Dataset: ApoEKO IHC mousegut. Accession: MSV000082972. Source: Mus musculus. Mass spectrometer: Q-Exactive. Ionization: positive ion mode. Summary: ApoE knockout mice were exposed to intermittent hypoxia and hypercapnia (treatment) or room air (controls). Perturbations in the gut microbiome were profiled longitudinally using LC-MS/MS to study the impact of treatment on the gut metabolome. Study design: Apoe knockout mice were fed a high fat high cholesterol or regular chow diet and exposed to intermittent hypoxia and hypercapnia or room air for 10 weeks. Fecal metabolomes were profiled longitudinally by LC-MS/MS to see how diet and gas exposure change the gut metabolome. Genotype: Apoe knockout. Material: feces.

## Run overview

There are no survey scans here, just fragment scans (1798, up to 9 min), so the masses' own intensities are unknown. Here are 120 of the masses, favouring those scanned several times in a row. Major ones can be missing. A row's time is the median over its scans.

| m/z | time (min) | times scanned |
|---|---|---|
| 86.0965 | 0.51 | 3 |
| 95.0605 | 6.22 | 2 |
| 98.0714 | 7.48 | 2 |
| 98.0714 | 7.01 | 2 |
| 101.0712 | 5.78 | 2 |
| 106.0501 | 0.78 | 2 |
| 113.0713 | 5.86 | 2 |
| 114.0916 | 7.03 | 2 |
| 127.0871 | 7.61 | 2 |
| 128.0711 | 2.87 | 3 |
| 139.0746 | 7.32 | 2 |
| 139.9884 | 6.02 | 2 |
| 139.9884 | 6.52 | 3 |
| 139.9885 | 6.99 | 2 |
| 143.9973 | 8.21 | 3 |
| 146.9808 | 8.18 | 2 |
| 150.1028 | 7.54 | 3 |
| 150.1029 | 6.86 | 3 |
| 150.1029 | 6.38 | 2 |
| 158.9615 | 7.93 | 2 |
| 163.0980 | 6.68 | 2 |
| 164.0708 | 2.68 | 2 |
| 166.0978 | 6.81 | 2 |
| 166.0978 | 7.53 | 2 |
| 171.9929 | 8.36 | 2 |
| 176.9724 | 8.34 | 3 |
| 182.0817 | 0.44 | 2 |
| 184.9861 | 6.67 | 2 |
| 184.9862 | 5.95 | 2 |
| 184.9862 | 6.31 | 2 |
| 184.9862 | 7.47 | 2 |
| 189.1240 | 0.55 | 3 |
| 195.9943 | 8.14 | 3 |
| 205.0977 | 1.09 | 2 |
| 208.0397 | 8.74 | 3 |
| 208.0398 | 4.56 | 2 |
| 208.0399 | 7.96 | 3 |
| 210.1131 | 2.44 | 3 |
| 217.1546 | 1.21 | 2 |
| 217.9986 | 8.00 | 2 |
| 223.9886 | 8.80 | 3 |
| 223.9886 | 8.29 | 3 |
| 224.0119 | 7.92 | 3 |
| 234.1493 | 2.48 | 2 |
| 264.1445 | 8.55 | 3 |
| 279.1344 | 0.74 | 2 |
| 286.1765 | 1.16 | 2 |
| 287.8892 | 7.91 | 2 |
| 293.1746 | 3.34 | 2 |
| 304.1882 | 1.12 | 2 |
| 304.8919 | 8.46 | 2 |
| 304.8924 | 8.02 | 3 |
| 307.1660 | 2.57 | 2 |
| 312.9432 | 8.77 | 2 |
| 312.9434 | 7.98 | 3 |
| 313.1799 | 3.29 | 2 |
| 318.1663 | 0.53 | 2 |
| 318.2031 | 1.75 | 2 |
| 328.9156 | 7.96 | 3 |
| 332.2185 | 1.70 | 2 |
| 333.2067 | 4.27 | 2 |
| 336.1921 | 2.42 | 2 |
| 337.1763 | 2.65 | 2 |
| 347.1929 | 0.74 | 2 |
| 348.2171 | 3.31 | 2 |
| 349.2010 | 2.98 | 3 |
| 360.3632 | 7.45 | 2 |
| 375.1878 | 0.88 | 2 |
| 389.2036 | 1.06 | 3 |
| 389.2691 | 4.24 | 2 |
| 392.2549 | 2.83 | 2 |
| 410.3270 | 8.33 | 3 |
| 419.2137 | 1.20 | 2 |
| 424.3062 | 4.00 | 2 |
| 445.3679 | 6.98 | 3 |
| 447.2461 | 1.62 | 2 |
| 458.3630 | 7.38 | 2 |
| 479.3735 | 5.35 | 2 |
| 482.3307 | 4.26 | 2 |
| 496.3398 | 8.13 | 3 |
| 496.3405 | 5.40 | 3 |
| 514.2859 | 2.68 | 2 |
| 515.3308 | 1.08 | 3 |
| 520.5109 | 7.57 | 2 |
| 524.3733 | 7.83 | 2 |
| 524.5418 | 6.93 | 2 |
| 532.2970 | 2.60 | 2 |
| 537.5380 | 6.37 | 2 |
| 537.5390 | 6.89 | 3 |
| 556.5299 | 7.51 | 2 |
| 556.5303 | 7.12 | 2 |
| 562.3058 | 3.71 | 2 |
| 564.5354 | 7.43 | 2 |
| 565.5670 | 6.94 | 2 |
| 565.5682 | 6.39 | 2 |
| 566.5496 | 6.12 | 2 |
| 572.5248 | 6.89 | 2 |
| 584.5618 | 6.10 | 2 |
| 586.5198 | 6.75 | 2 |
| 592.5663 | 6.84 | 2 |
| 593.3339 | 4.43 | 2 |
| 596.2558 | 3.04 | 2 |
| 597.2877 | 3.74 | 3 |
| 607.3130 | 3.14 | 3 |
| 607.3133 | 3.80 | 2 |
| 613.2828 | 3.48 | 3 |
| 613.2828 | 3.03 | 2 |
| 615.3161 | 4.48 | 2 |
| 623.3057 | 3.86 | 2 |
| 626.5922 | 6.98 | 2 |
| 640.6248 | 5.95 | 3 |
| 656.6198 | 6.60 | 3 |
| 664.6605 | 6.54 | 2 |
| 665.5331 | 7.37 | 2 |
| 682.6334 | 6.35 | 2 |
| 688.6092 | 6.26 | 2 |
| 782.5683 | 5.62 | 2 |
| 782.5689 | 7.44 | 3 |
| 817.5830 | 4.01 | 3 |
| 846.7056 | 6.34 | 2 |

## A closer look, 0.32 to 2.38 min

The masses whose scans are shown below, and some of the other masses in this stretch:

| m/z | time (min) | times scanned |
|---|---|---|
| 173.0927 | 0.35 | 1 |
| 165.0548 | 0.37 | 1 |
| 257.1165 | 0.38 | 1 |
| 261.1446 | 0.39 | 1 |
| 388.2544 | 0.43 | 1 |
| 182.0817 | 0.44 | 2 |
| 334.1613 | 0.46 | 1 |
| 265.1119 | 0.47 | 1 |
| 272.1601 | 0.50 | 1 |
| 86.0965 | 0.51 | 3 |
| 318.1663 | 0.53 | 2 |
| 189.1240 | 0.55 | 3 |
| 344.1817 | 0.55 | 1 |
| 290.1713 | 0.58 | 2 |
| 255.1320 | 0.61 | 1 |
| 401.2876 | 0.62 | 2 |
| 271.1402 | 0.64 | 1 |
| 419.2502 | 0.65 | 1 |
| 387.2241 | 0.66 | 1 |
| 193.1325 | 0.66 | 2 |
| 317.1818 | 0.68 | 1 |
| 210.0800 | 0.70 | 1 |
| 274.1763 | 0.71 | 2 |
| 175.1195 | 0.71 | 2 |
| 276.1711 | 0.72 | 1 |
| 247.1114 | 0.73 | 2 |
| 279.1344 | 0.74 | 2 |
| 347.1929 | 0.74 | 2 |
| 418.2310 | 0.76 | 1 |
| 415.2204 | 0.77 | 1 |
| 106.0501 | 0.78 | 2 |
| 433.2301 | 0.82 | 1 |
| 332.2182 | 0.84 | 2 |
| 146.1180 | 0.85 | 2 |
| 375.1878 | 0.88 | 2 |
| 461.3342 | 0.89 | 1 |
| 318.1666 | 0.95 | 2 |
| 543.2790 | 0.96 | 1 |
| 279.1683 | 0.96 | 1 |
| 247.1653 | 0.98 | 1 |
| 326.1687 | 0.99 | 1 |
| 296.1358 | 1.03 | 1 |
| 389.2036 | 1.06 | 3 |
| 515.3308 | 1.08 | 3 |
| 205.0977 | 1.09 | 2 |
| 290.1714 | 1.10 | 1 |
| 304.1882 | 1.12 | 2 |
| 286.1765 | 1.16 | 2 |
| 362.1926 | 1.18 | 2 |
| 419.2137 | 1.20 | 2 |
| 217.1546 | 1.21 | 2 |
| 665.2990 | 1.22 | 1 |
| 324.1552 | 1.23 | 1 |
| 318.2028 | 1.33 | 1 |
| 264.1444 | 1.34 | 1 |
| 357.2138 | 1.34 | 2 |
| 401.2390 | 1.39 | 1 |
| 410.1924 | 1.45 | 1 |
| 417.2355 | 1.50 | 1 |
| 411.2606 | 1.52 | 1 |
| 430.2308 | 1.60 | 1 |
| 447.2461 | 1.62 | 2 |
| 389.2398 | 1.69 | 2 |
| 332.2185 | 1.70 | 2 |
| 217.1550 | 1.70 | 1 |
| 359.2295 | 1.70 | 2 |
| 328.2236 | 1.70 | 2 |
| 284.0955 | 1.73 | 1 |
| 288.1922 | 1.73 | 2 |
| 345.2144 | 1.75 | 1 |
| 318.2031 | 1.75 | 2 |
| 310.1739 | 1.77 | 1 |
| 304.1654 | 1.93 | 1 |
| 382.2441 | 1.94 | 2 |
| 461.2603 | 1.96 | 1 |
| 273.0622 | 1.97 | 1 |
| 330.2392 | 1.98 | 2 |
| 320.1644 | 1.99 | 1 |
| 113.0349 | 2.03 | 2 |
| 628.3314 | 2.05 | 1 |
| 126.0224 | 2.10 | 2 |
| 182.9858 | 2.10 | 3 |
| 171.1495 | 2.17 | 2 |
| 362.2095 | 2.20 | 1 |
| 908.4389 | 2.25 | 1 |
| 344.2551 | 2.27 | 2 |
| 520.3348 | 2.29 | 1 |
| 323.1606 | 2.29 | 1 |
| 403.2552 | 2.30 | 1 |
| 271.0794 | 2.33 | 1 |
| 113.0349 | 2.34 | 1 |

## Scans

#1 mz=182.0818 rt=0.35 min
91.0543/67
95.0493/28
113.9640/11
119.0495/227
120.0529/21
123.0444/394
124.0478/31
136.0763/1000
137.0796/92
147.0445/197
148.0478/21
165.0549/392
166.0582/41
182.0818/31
Neutral formula C9H11NO3 ([M+H]+); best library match Tyrosine, SMILES NC(Cc1ccc(O)cc1)C(=O)O. (Organic acids and derivatives > Carboxylic acids and derivatives).
Fragment ions:
- 182.0818 C9H12NO3+ precursor
- 165.0549 C9H9O3+ loss of NH3
- 147.0445 C9H7O2+ loss of H2O + NH3
- 136.0763 C8H10NO+ loss of CH2O2
- 123.0444 C7H7O2+ loss of C2H5NO
- 119.0495 C8H7O+ loss of CH5NO2
- 95.0493 C6H7O+ loss of C3H5NO2
- 91.0543 C7H7+ loss of C2H5NO3

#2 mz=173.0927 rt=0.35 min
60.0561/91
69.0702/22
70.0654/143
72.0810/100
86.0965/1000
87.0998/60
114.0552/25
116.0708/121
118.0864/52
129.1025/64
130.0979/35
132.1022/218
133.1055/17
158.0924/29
Ion formula C7H13N2O3+; adduct and structure open. Confidence 0.97.
Fragment ions:
- 129.1025 C6H13N2O+ loss of CO2
- 118.0864 C5H12NO2+ loss of C2HNO
- 116.0708 C5H10NO2+ loss of C2H3NO
- 86.0965 C5H12N+ loss of C2HNO3
- 72.0810 C4H10N+
- 70.0654 C4H8N+

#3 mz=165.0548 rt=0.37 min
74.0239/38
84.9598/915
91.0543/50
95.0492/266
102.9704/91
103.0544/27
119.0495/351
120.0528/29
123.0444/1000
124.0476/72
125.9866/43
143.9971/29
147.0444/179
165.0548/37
Appears at about the same time as scan 1, and the two masses fit one molecule, C9H11NO3, as [M+H]+ there and [M+H-NH3]+ here. The ion is then C9H9O3+.
Fragment ions:
- 165.0548 C9H9O3+ precursor
- 147.0444 C9H7O2+ loss of H2O
- 123.0444 C7H7O2+ loss of C2H2O
- 119.0495 C8H7O+ loss of CH2O2
- 95.0492 C6H7O+ loss of C3H2O2
- 91.0543 C7H7+ loss of C2H2O3

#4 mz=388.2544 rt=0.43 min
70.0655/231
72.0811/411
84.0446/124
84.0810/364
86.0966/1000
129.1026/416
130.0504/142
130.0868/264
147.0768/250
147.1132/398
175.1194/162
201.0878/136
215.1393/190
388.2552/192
Best ion formula, uncertain: C17H34N5O5+. Confidence 0.70.
Fragment ions:
- 388.2552 C17H34N5O5+ precursor
- 215.1393 C10H19N2O3+
- 201.0878 C8H13N2O4+
- 175.1194 C6H15N4O2+
- 147.1132 C6H15N2O2+
- 147.0768 C5H11N2O3+
- 130.0868 C6H12NO2+
- 130.0504 C5H8NO3+
- 129.1026 C6H13N2O+
- 86.0966 C5H12N+
- 84.0810 C5H10N+
- 84.0446 C4H6NO+
- 72.0811 C4H10N+
- 70.0655 C4H8N+

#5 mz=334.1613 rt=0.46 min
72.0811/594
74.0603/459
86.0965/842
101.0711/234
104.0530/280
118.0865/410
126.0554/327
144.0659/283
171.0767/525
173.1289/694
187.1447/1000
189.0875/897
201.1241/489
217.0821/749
Likely formula C13H23N3O7 ([M+H]+, ion C13H24N3O7+). Confidence 0.99.
Fragment ions:
- 217.0821 C8H13N2O5+
- 201.1241 C9H17N2O3+
- 189.0875 C7H13N2O4+
- 187.1447 C9H19N2O2+
- 173.1289 C8H17N2O2+
- 171.0767 C7H11N2O3+
- 144.0659 C6H10NO3+
- 126.0554 C6H8NO2+
- 118.0865 C5H12NO2+
- 101.0711 C4H9N2O+
- 86.0965 C5H12N+
- 74.0603 C3H8NO+
- 72.0811 C4H10N+

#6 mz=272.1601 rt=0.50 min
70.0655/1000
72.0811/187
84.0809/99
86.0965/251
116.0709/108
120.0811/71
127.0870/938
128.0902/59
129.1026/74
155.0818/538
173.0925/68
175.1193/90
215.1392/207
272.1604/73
Ion formula C12H22N3O4+; adduct and structure open. Confidence 1.00.
Fragment ions:
- 272.1604 C12H22N3O4+ precursor
- 215.1392 C10H19N2O3+ loss of C2H3NO
- 173.0925 C7H13N2O3+ loss of C5H9NO
- 155.0818 C7H11N2O2+
- 129.1026 C6H13N2O+
- 127.0870 C6H11N2O+
- 120.0811 C8H10N+
- 116.0709 C5H10NO2+
- 86.0965 C5H12N+
- 84.0809 C5H10N+
- 72.0811 C4H10N+
- 70.0655 C4H8N+

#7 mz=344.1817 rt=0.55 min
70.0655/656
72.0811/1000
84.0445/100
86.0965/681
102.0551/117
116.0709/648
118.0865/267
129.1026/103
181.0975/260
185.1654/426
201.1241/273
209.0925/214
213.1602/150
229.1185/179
Likely formula C15H25N3O6 ([M+H]+, ion C15H26N3O6+). Confidence 1.00. Likely class: Carboxylic acids and derivatives.
Fragment ions:
- 229.1185 C10H17N2O4+
- 213.1602 C11H21N2O2+
- 209.0925 C10H13N2O3+
- 201.1241 C9H17N2O3+
- 185.1654 C10H21N2O+
- 181.0975 C9H13N2O2+
- 129.1026 C6H13N2O+
- 118.0865 C5H12NO2+
- 116.0709 C5H10NO2+
- 102.0551 C4H8NO2+
- 86.0965 C5H12N+
- 84.0445 C4H6NO+
- 72.0811 C4H10N+
- 70.0655 C4H8N+

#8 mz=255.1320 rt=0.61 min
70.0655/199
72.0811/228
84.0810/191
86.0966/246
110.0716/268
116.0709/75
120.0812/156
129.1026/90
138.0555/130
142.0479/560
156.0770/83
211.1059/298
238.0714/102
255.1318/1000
Likely formula C10H20N2O4 ([M+Na]+, ion C10H20N2NaO4+). Confidence 0.95. Likely class: Carboxylic acids and derivatives.
Possible structures for C10H20N2O4 [M+Na]+ (probability):
- 0.19 Thr-Ile, CCC(C)C(NC(=O)C(N)C(C)O)C(=O)O
- 0.10 Threonylleucine, CC(C)CC(NC(=O)C(N)C(C)O)C(=O)O
- 0.04 Ile-Thr, CCC(C)C(N)C(=O)NC(C(=O)O)C(C)O
- 0.67 not listed
Fragment ions:
- 255.1318 C10H20N2NaO4+ precursor
- 211.1059 C8H16N2NaO3+ loss of C2H4O
- 142.0479 C4H9NNaO3+
- 138.0555 C7H8NO2+
- 129.1026 C6H13N2O+
- 120.0812 C8H10N+
- 116.0709 C5H10NO2+
- 86.0966 C5H12N+
- 84.0810 C5H10N+
- 72.0811 C4H10N+
- 70.0655 C4H8N+

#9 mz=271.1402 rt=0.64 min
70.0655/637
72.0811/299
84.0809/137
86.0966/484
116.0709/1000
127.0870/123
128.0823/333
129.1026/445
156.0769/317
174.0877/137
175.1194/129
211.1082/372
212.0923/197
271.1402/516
Likely formula C11H18N4O4 ([M+H]+, ion C11H19N4O4+). Confidence 0.98. Likely class: Carboxylic acids and derivatives.
Possible structures for C11H18N4O4 [M+H]+ (probability):
- 0.21 N=C(N)NCCCC(=O)C(=O)N1CCCC1C(=O)O (in silico)
- 0.79 not listed
Fragment ions:
- 271.1402 C11H19N4O4+ precursor
- 212.0923 C10H14NO4+ loss of CH5N3
- 211.1082 C10H15N2O3+ loss of CH4N2O
- 175.1194 C6H15N4O2+ loss of C5H4O2
- 174.0877 C6H12N3O3+ loss of C5H7NO
- 156.0769 C6H10N3O2+
- 129.1026 C6H13N2O+
- 128.0823 C5H10N3O+
- 127.0870 C6H11N2O+
- 116.0709 C5H10NO2+
- 86.0966 C5H12N+
- 84.0809 C5H10N+
- 72.0811 C4H10N+
- 70.0655 C4H8N+

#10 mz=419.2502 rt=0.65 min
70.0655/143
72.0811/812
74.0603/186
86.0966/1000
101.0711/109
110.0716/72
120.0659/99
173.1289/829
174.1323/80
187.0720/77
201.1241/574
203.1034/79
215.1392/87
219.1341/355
Likely formula C18H34N4O7 ([M+H]+, ion C18H35N4O7+). Confidence 0.93.
Fragment ions:
- 219.1341 C9H19N2O4+
- 215.1392 C10H19N2O3+
- 203.1034 C8H15N2O4+
- 201.1241 C9H17N2O3+
- 187.0720 C7H11N2O4+
- 173.1289 C8H17N2O2+
- 120.0659 C4H10NO3+
- 110.0716 C5H8N3+
- 101.0711 C4H9N2O+
- 86.0966 C5H12N+
- 74.0603 C3H8NO+
- 72.0811 C4H10N+
- 70.0655 C4H8N+

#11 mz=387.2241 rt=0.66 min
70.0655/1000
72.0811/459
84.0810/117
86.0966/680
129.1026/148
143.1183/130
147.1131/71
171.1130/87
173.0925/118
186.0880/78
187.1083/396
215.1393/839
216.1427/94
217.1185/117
Likely formula C17H30N4O6 ([M+H]+, ion C17H31N4O6+). Confidence 0.93. Likely class: Polypeptides.
Fragment ions:
- 217.1185 C9H17N2O4+
- 215.1393 C10H19N2O3+
- 187.1083 C8H15N2O3+
- 186.0880 C7H12N3O3+
- 173.0925 C7H13N2O3+
- 171.1130 C8H15N2O2+
- 147.1131 C6H15N2O2+
- 143.1183 C7H15N2O+
- 129.1026 C6H13N2O+
- 86.0966 C5H12N+
- 84.0810 C5H10N+
- 72.0811 C4H10N+
- 70.0655 C4H8N+

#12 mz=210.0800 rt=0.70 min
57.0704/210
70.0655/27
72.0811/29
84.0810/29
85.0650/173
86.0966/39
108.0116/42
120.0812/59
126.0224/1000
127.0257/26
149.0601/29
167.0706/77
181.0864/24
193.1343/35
Likely formula C7H15NO4S ([M+H]+, ion C7H16NO4S+). Confidence 0.98. Likely class: Fatty Acyls.
Possible structures for C7H15NO4S [M+H]+ (probability):
- 0.08 Tau-C5:0, CCCCC(=O)NCCS(=O)(=O)O (in silico)
- 0.04 CC(C)CC(=O)NCCS(=O)(=O)O (in silico)
- 0.88 not listed
Fragment ions:
- 126.0224 C2H8NO3S+ loss of C5H8O
- 108.0116 C2H6NO2S+
- 85.0650 C5H9O+
- 57.0704 C4H9+

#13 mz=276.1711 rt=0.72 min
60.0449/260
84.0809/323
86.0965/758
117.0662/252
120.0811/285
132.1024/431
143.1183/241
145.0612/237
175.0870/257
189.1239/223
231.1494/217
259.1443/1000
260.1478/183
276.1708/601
Ion formula C15H22N3O2+; adduct and structure open. Confidence 0.98. Likely class: Carboxylic acids and derivatives.
Possible structures for C15H21N3O2 [M+H]+ (probability):
- 0.11 3-(4-aminobutyl)-6-benzylpiperazine-2,5-dione, NCCCCC1NC(=O)C(Cc2ccccc2)NC1=O
- 0.89 not listed
Fragment ions:
- 276.1708 C15H22N3O2+ precursor
- 259.1443 C15H19N2O2+ loss of NH3
- 231.1494 C14H19N2O+ loss of CH3NO
- 175.0870 C10H11N2O+
- 143.1183 C7H15N2O+
- 132.1024 C6H14NO2+
- 120.0811 C8H10N+
- 117.0662 C4H9N2O2+
- 86.0965 C5H12N+
- 84.0809 C5H10N+
- 60.0449 C2H6NO+

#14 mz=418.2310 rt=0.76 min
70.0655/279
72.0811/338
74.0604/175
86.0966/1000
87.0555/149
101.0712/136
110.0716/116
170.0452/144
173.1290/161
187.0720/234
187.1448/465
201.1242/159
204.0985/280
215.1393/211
Likely formula C17H31N5O7 ([M+H]+, ion C17H32N5O7+). Confidence 0.98. Likely class: Polypeptides.
Possible structures for C17H31N5O7 [M+H]+ (probability):
- 0.10 CC(C)CC(NC(=O)C(N)C(C)O)C(=O)NC(CC(N)=O)C(=O)NC(C)C(=O)O (in silico)
- 0.04 CCC(C)C(NC(=O)C(N)C(C)O)C(=O)NC(CC(N)=O)C(=O)NC(C)C(=O)O (in silico)
- 0.86 not listed
Fragment ions:
- 215.1393 C10H19N2O3+
- 204.0985 C7H14N3O4+
- 201.1242 C9H17N2O3+
- 187.1448 C9H19N2O2+
- 187.0720 C7H11N2O4+
- 173.1290 C8H17N2O2+
- 170.0452 C7H8NO4+
- 110.0716 C5H8N3+
- 101.0712 C4H9N2O+
- 87.0555 C3H7N2O+
- 86.0966 C5H12N+
- 74.0604 C3H8NO+
- 72.0811 C4H10N+
- 70.0655 C4H8N+

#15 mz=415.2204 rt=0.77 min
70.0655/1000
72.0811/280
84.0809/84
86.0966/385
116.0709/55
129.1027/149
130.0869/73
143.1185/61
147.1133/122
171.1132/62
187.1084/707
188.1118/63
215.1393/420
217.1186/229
Likely formula C18H30N4O7 ([M+H]+, ion C18H31N4O7+). Confidence 0.94.
Fragment ions:
- 217.1186 C9H17N2O4+
- 215.1393 C10H19N2O3+
- 187.1084 C8H15N2O3+
- 171.1132 C8H15N2O2+
- 147.1133 C6H15N2O2+
- 143.1185 C7H15N2O+
- 130.0869 C6H12NO2+
- 129.1027 C6H13N2O+
- 116.0709 C5H10NO2+
- 86.0966 C5H12N+
- 84.0809 C5H10N+
- 72.0811 C4H10N+
- 70.0655 C4H8N+

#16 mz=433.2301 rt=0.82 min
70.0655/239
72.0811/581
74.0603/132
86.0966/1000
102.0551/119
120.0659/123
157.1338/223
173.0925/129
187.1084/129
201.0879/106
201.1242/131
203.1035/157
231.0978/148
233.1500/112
Likely formula C18H32N4O8 ([M+H]+, ion C18H33N4O8+). Confidence 0.97.
Fragment ions:
- 233.1500 C10H21N2O4+
- 231.0978 C9H15N2O5+
- 203.1035 C8H15N2O4+
- 201.1242 C9H17N2O3+
- 201.0879 C8H13N2O4+
- 187.1084 C8H15N2O3+
- 173.0925 C7H13N2O3+
- 157.1338 C8H17N2O+
- 120.0659 C4H10NO3+
- 102.0551 C4H8NO2+
- 86.0966 C5H12N+
- 74.0603 C3H8NO+
- 72.0811 C4H10N+
- 70.0655 C4H8N+

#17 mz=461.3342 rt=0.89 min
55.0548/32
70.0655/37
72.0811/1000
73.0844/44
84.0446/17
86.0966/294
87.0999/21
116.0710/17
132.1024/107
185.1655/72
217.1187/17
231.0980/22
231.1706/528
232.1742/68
Ion formula C22H45N4O6+; adduct and structure open. Confidence 0.98. Likely class: Carboxylic acids and derivatives.
Fragment ions:
- 231.1706 C11H23N2O3+
- 185.1655 C10H21N2O+
- 132.1024 C6H14NO2+
- 86.0966 C5H12N+
- 72.0811 C4H10N+

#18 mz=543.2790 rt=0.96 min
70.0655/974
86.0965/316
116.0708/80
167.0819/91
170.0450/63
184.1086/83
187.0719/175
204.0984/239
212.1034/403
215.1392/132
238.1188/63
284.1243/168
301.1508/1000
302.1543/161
Likely formula C23H38N6O9 ([M+H]+, ion C23H39N6O9+). Confidence 0.91.
Fragment ions:
- 284.1243 C12H18N3O5+
- 238.1188 C11H16N3O3+
- 215.1392 C10H19N2O3+
- 212.1034 C9H14N3O3+
- 204.0984 C7H14N3O4+
- 187.0719 C7H11N2O4+
- 184.1086 C8H14N3O2+
- 170.0450 C7H8NO4+
- 167.0819 C8H11N2O2+
- 116.0708 C5H10NO2+
- 86.0965 C5H12N+
- 70.0655 C4H8N+

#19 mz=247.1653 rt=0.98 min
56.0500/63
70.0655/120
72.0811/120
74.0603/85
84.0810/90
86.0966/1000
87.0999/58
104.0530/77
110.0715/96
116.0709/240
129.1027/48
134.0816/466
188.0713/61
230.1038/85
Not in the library, but it fragments like Leu-Glu (CC(C)CC(N)C(=O)NC(CCC(=O)O)C(=O)O) offset by -13.9793 = +H2 -O. Ion C11H23N2O4+, neutral C11H22N2O4. The formula is firmer than the structure.
Fragment ions:
- 134.0816 C5H12NO3+
- 129.1027 C6H13N2O+
- 116.0709 C5H10NO2+
- 86.0966 C5H12N+
- 84.0810 C5H10N+
- 72.0811 C4H10N+
- 70.0655 C4H8N+

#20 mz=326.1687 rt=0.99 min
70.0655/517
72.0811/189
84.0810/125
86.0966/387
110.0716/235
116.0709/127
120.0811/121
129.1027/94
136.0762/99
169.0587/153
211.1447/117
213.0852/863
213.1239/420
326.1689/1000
Likely formula C13H25N3O5 ([M+Na]+, ion C13H25N3NaO5+). Confidence 0.94.
Fragment ions:
- 326.1689 C13H25N3NaO5+ precursor
- 213.1239 C10H17N2O3+
- 213.0852 C7H14N2NaO4+
- 211.1447 C11H19N2O2+
- 169.0587 C5H10N2NaO3+
- 136.0762 C8H10NO+
- 129.1027 C6H13N2O+
- 120.0811 C8H10N+
- 116.0709 C5H10NO2+
- 110.0716 C5H8N3+
- 86.0966 C5H12N+
- 84.0810 C5H10N+
- 72.0811 C4H10N+
- 70.0655 C4H8N+

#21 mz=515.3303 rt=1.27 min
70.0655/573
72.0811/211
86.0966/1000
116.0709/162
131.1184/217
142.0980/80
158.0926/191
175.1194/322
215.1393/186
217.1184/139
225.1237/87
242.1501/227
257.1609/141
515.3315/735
Best ion formula, uncertain: C22H43N8O6+. Confidence 0.71.
Fragment ions:
- 515.3315 C22H43N8O6+ precursor
- 257.1609 C11H21N4O3+
- 242.1501 C11H20N3O3+
- 225.1237 C11H17N2O3+
- 217.1184 C9H17N2O4+
- 215.1393 C10H19N2O3+
- 175.1194 C6H15N4O2+
- 158.0926 C6H12N3O2+
- 142.0980 C6H12N3O+
- 131.1184 C6H15N2O+
- 116.0709 C5H10NO2+
- 86.0966 C5H12N+
- 72.0811 C4H10N+
- 70.0655 C4H8N+

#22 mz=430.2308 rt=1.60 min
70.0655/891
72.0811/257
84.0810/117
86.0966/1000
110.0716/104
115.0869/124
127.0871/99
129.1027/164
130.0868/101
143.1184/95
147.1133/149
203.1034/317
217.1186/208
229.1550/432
Likely formula C18H31N5O7 ([M+H]+, ion C18H32N5O7+). This scan alone may not settle the call. Confidence 0.71.
Fragment ions:
- 229.1550 C11H21N2O3+
- 217.1186 C9H17N2O4+
- 203.1034 C8H15N2O4+
- 147.1133 C6H15N2O2+
- 143.1184 C7H15N2O+
- 130.0868 C6H12NO2+
- 129.1027 C6H13N2O+
- 127.0871 C6H11N2O+
- 115.0869 C5H11N2O+
- 110.0716 C5H8N3+
- 86.0966 C5H12N+
- 84.0810 C5H10N+
- 72.0811 C4H10N+
- 70.0655 C4H8N+

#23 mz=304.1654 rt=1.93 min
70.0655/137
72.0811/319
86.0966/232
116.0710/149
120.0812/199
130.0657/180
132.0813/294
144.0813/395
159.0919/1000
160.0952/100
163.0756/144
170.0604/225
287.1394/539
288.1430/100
[M+H]+ of C16H21N3O3; probably Val-trp, CC(C)C(N)C(=O)NC(Cc1c[nH]c2ccccc12)C(=O)O or a near isomer. Confidence 0.72. Likely class: Carboxylic acids and derivatives.
Fragment ions:
- 287.1394 C16H19N2O3+ loss of NH3
- 170.0604 C11H8NO+
- 163.0756 C10H11O2+
- 159.0919 C10H11N2+
- 144.0813 C10H10N+
- 132.0813 C9H10N+
- 130.0657 C9H8N+
- 120.0812 C8H10N+
- 116.0710 C5H10NO2+
- 86.0966 C5H12N+
- 72.0811 C4H10N+
- 70.0655 C4H8N+

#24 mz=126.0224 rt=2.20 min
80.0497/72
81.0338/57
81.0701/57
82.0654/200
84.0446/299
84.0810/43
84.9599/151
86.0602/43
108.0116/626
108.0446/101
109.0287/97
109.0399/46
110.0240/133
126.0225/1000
C2H7NO3S, seen as [M+H]+; assigned to Taurine, NCCS(=O)(=O)O.

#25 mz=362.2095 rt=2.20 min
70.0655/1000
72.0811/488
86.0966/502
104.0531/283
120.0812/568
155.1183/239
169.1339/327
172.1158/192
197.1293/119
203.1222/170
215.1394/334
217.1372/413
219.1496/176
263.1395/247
Likely formula C19H27N3O4 ([M+H]+, ion C19H28N3O4+). Confidence 0.80.
Possible structures for C19H27N3O4 [M+H]+ (probability):
- 0.09 Pro-Phe-Val, CC(C)C(NC(=O)C(Cc1ccccc1)NC(=O)C1CCCN1)C(=O)O
- 0.03 Phe-Pro-Val, CC(C)C(NC(=O)C1CCCN1C(=O)C(N)Cc1ccccc1)C(=O)O
- 0.88 not listed
Fragment ions:
- 263.1395 C14H19N2O3+ loss of C5H9NO
- 219.1496 C13H19N2O+
- 215.1394 C10H19N2O3+
- 197.1293 C10H17N2O2+
- 169.1339 C9H17N2O+
- 155.1183 C8H15N2O+
- 120.0812 C8H10N+
- 86.0966 C5H12N+
- 72.0811 C4H10N+
- 70.0655 C4H8N+

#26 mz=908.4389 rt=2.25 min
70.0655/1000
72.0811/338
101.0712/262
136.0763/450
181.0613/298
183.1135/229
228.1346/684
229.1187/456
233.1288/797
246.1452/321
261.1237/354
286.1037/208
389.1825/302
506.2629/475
Best ion formula, uncertain: C40H62N9O15+. Confidence 0.57.
Fragment ions:
- 286.1037 C11H16N3O6+
- 261.1237 C14H17N2O3+
- 246.1452 C10H20N3O4+
- 233.1288 C13H17N2O2+
- 229.1187 C10H17N2O4+
- 228.1346 C10H18N3O3+
- 183.1135 C9H15N2O2+
- 181.0613 C8H9N2O3+
- 136.0763 C8H10NO+
- 101.0712 C4H9N2O+
- 72.0811 C4H10N+
- 70.0655 C4H8N+

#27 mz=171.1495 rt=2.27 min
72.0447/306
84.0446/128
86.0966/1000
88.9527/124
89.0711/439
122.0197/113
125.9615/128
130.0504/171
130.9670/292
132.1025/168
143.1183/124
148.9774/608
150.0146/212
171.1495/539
Tentatively 3-Cyclohexyl-1,1-dimethylurea, CN(C)C(=O)NC1CCCCC1 or a related isomer (C9H18N2O, [M+H]+). This scan alone may not settle the call. Confidence 0.61.
Possible structures for C9H18N2O [M+H]+ (probability):
- 0.41 3-Cyclohexyl-1,1-dimethylurea, CN(C)C(=O)NC1CCCCC1
- 0.59 not listed
Fragment ions:
- 171.1495 C9H19N2O+ precursor
- 143.1183 C7H15N2O+ loss of C2H4
- 89.0711 C3H9N2O+ loss of C6H10
- 86.0966 C5H12N+ loss of C4H7NO
- 84.0446 C4H6NO+ loss of C5H13N
- 72.0447 C3H6NO+ loss of C6H13N

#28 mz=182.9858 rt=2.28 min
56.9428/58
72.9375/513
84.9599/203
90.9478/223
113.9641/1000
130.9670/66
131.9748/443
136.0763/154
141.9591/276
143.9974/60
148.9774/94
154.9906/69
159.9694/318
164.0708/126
Likely inorganic or metal-containing ion. Confidence 0.80.

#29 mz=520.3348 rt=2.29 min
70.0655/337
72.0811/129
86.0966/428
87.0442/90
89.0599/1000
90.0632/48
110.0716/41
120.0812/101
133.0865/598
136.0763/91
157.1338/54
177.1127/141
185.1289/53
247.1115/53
Best ion formula, uncertain: C22H50NO12+. Confidence 0.81. Likely class: Organooxygen compounds.
Fragment ions:
- 247.1115 C18H15O+
- 177.1127 C8H17O4+
- 133.0865 C6H13O3+
- 89.0599 C4H9O2+
- 87.0442 C4H7O2+

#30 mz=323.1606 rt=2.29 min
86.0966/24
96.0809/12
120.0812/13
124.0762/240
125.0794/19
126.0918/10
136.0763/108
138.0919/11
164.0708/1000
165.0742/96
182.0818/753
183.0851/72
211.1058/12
Best ion formula, uncertain: C16H23N2O5+. Confidence 0.51.
Fragment ions:
- 182.0818 C9H12NO3+
- 164.0708 C9H10NO2+
- 136.0763 C8H10NO+
- 124.0762 C7H10NO+

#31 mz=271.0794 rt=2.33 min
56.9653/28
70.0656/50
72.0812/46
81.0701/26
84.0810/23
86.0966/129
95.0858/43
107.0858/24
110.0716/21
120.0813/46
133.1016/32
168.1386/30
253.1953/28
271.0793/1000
Small ions: 133.1016 C10H13+, 120.0813 C8H10N+, 110.0716 C5H8N3+, 107.0858 C8H11+, 84.0810 C5H10N+, 81.0701 C6H9+, 70.0656 C4H8N+.

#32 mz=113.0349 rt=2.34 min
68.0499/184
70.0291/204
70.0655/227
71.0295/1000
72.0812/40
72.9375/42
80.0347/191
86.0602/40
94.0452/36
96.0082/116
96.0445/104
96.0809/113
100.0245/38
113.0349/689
Likely formula C4H4N2O2 ([M+H]+, ion C4H5N2O2+). Much of the strong signal is not assigned to this ion.

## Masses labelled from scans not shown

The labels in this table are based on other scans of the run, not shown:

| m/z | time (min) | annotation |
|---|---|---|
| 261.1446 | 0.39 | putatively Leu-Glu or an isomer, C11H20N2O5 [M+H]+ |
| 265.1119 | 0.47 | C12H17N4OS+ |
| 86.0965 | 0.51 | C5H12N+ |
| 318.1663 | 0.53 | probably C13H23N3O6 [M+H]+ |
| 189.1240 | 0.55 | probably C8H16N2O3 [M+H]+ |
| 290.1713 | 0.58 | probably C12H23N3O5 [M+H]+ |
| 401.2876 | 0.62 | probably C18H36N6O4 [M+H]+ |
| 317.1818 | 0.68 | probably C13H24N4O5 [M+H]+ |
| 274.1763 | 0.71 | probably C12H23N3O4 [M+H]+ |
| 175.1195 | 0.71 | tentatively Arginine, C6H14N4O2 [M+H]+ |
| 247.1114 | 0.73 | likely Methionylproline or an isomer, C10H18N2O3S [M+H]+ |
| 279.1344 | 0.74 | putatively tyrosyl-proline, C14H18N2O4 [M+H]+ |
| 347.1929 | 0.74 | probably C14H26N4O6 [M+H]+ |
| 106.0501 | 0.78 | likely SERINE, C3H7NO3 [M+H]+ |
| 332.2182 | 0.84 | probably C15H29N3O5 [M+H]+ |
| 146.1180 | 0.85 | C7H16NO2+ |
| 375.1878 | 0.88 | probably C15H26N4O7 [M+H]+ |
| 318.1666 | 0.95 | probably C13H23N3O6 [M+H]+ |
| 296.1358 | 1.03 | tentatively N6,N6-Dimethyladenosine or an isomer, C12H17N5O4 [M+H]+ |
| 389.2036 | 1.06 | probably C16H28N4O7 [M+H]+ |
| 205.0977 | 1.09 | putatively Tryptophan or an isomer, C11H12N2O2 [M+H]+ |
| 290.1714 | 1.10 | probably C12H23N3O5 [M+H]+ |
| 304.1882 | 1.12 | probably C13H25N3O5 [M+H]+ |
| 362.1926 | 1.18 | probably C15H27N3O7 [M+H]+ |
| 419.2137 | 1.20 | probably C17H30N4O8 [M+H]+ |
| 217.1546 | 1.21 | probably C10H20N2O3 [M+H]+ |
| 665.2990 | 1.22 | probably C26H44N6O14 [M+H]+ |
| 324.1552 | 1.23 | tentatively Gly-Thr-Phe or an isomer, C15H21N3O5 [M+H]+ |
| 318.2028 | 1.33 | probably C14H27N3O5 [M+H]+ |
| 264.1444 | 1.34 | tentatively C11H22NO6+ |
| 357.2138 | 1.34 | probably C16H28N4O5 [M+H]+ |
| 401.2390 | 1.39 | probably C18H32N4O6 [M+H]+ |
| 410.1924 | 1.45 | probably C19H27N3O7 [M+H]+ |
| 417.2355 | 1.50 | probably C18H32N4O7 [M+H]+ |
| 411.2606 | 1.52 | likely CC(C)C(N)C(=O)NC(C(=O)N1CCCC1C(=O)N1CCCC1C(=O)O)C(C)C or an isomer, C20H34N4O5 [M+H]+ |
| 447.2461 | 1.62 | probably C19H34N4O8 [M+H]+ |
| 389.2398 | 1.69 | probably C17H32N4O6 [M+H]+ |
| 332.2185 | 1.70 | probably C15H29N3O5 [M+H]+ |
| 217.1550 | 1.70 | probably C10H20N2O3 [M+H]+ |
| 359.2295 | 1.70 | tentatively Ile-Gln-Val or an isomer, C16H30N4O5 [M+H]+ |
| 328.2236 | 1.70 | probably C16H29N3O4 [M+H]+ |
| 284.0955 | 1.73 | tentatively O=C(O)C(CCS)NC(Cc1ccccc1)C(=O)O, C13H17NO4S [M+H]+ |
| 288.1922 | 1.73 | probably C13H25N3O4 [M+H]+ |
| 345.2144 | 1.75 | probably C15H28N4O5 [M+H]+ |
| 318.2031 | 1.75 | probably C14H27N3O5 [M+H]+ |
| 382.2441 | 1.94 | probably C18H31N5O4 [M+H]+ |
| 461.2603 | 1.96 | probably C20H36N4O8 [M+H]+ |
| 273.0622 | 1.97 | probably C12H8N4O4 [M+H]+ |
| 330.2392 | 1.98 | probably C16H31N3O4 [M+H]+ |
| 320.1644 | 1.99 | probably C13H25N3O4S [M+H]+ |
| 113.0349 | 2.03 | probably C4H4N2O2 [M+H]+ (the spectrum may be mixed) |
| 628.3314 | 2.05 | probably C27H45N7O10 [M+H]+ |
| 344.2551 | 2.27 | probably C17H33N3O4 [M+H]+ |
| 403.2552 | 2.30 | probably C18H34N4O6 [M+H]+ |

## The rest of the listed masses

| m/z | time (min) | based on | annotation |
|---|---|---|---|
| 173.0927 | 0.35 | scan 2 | C7H13N2O3+ |
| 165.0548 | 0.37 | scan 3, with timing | probably [M+H-NH3]+ of the molecule that gives 182.0817 (putatively Tyrosine) |
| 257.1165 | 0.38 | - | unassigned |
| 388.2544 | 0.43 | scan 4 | tentatively C17H34N5O5+ |
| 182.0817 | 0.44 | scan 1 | putatively Tyrosine, C9H11NO3 [M+H]+ |
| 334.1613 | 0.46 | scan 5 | probably C13H23N3O7 [M+H]+ |
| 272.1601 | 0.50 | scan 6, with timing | probably [M+H-H2O]+ of the molecule that gives 290.1713 (C12H23N3O5) |
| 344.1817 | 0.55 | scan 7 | probably C15H25N3O6 [M+H]+ |
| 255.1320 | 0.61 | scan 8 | probably C10H20N2O4 [M+Na]+ |
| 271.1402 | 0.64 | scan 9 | probably C11H18N4O4 [M+H]+ |
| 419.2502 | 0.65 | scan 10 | probably C18H34N4O7 [M+H]+ |
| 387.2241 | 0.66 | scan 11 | probably C17H30N4O6 [M+H]+ |
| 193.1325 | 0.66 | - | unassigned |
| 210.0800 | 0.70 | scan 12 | probably C7H15NO4S [M+H]+ |
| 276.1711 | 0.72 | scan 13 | C15H22N3O2+ |
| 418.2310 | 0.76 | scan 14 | probably C17H31N5O7 [M+H]+ |
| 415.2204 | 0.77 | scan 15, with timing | probably [M+H-H2O]+ of the molecule that gives 433.2301 (C18H32N4O8) |
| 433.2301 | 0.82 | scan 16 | probably C18H32N4O8 [M+H]+ |
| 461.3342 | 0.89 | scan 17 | C22H45N4O6+ |
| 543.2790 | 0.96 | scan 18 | probably C23H38N6O9 [M+H]+ |
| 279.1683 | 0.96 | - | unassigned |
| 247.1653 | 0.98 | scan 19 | C11H23N2O4+ |
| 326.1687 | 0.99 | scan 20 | probably C13H25N3O5 [M+Na]+ |
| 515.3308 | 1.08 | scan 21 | tentatively C22H43N8O6+ |
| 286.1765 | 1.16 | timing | probably [M+H-H2O]+ of the molecule that gives 304.1882 (C13H25N3O5) |
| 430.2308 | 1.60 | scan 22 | probably C18H31N5O7 [M+H]+ |
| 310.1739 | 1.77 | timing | probably [M+Na]+ of the molecule that gives 288.1922 (C13H25N3O4) |
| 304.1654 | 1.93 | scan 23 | likely Val-trp or an isomer, C16H21N3O3 [M+H]+ |
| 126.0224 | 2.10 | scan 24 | likely Taurine, C2H7NO3S [M+H]+ |
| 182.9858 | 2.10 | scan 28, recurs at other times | probably an inorganic or metal-containing ion (perhaps background, or a peak's tail) |
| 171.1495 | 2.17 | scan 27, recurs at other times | tentatively 3-Cyclohexyl-1,1-dimethylurea or an isomer, C9H18N2O [M+H]+ (perhaps background, or a peak's tail) |
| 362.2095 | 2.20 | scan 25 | probably C19H27N3O4 [M+H]+ |
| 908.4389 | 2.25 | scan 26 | tentatively C40H62N9O15+ |
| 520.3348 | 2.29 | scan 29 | tentatively C22H50NO12+ |
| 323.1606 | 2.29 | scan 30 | tentatively C16H23N2O5+ |
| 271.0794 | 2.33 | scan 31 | unassigned |
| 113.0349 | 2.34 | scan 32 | probably C4H4N2O2 [M+H]+ (the spectrum may be mixed) |

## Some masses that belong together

- At 0.44 min, 2 masses probably come from one molecule, putatively Tyrosine (C9H11NO3): 182.0817 [M+H]+ and 165.0548 [M+H-NH3]+.
- At 0.58 min, 2 masses probably come from one molecule, C12H23N3O5: 290.1713 [M+H]+ and 272.1601 [M+H-H2O]+.
- At 0.82 min, 2 masses probably come from one molecule, C18H32N4O8: 433.2301 [M+H]+ and 415.2204 [M+H-H2O]+.
- At 1.12 min, 2 masses probably come from one molecule, C13H25N3O5: 304.1882 [M+H]+ and 286.1765 [M+H-H2O]+.
- At 1.73 min, 2 masses probably come from one molecule, C13H25N3O4: 288.1922 [M+H]+ and 310.1739 [M+Na]+.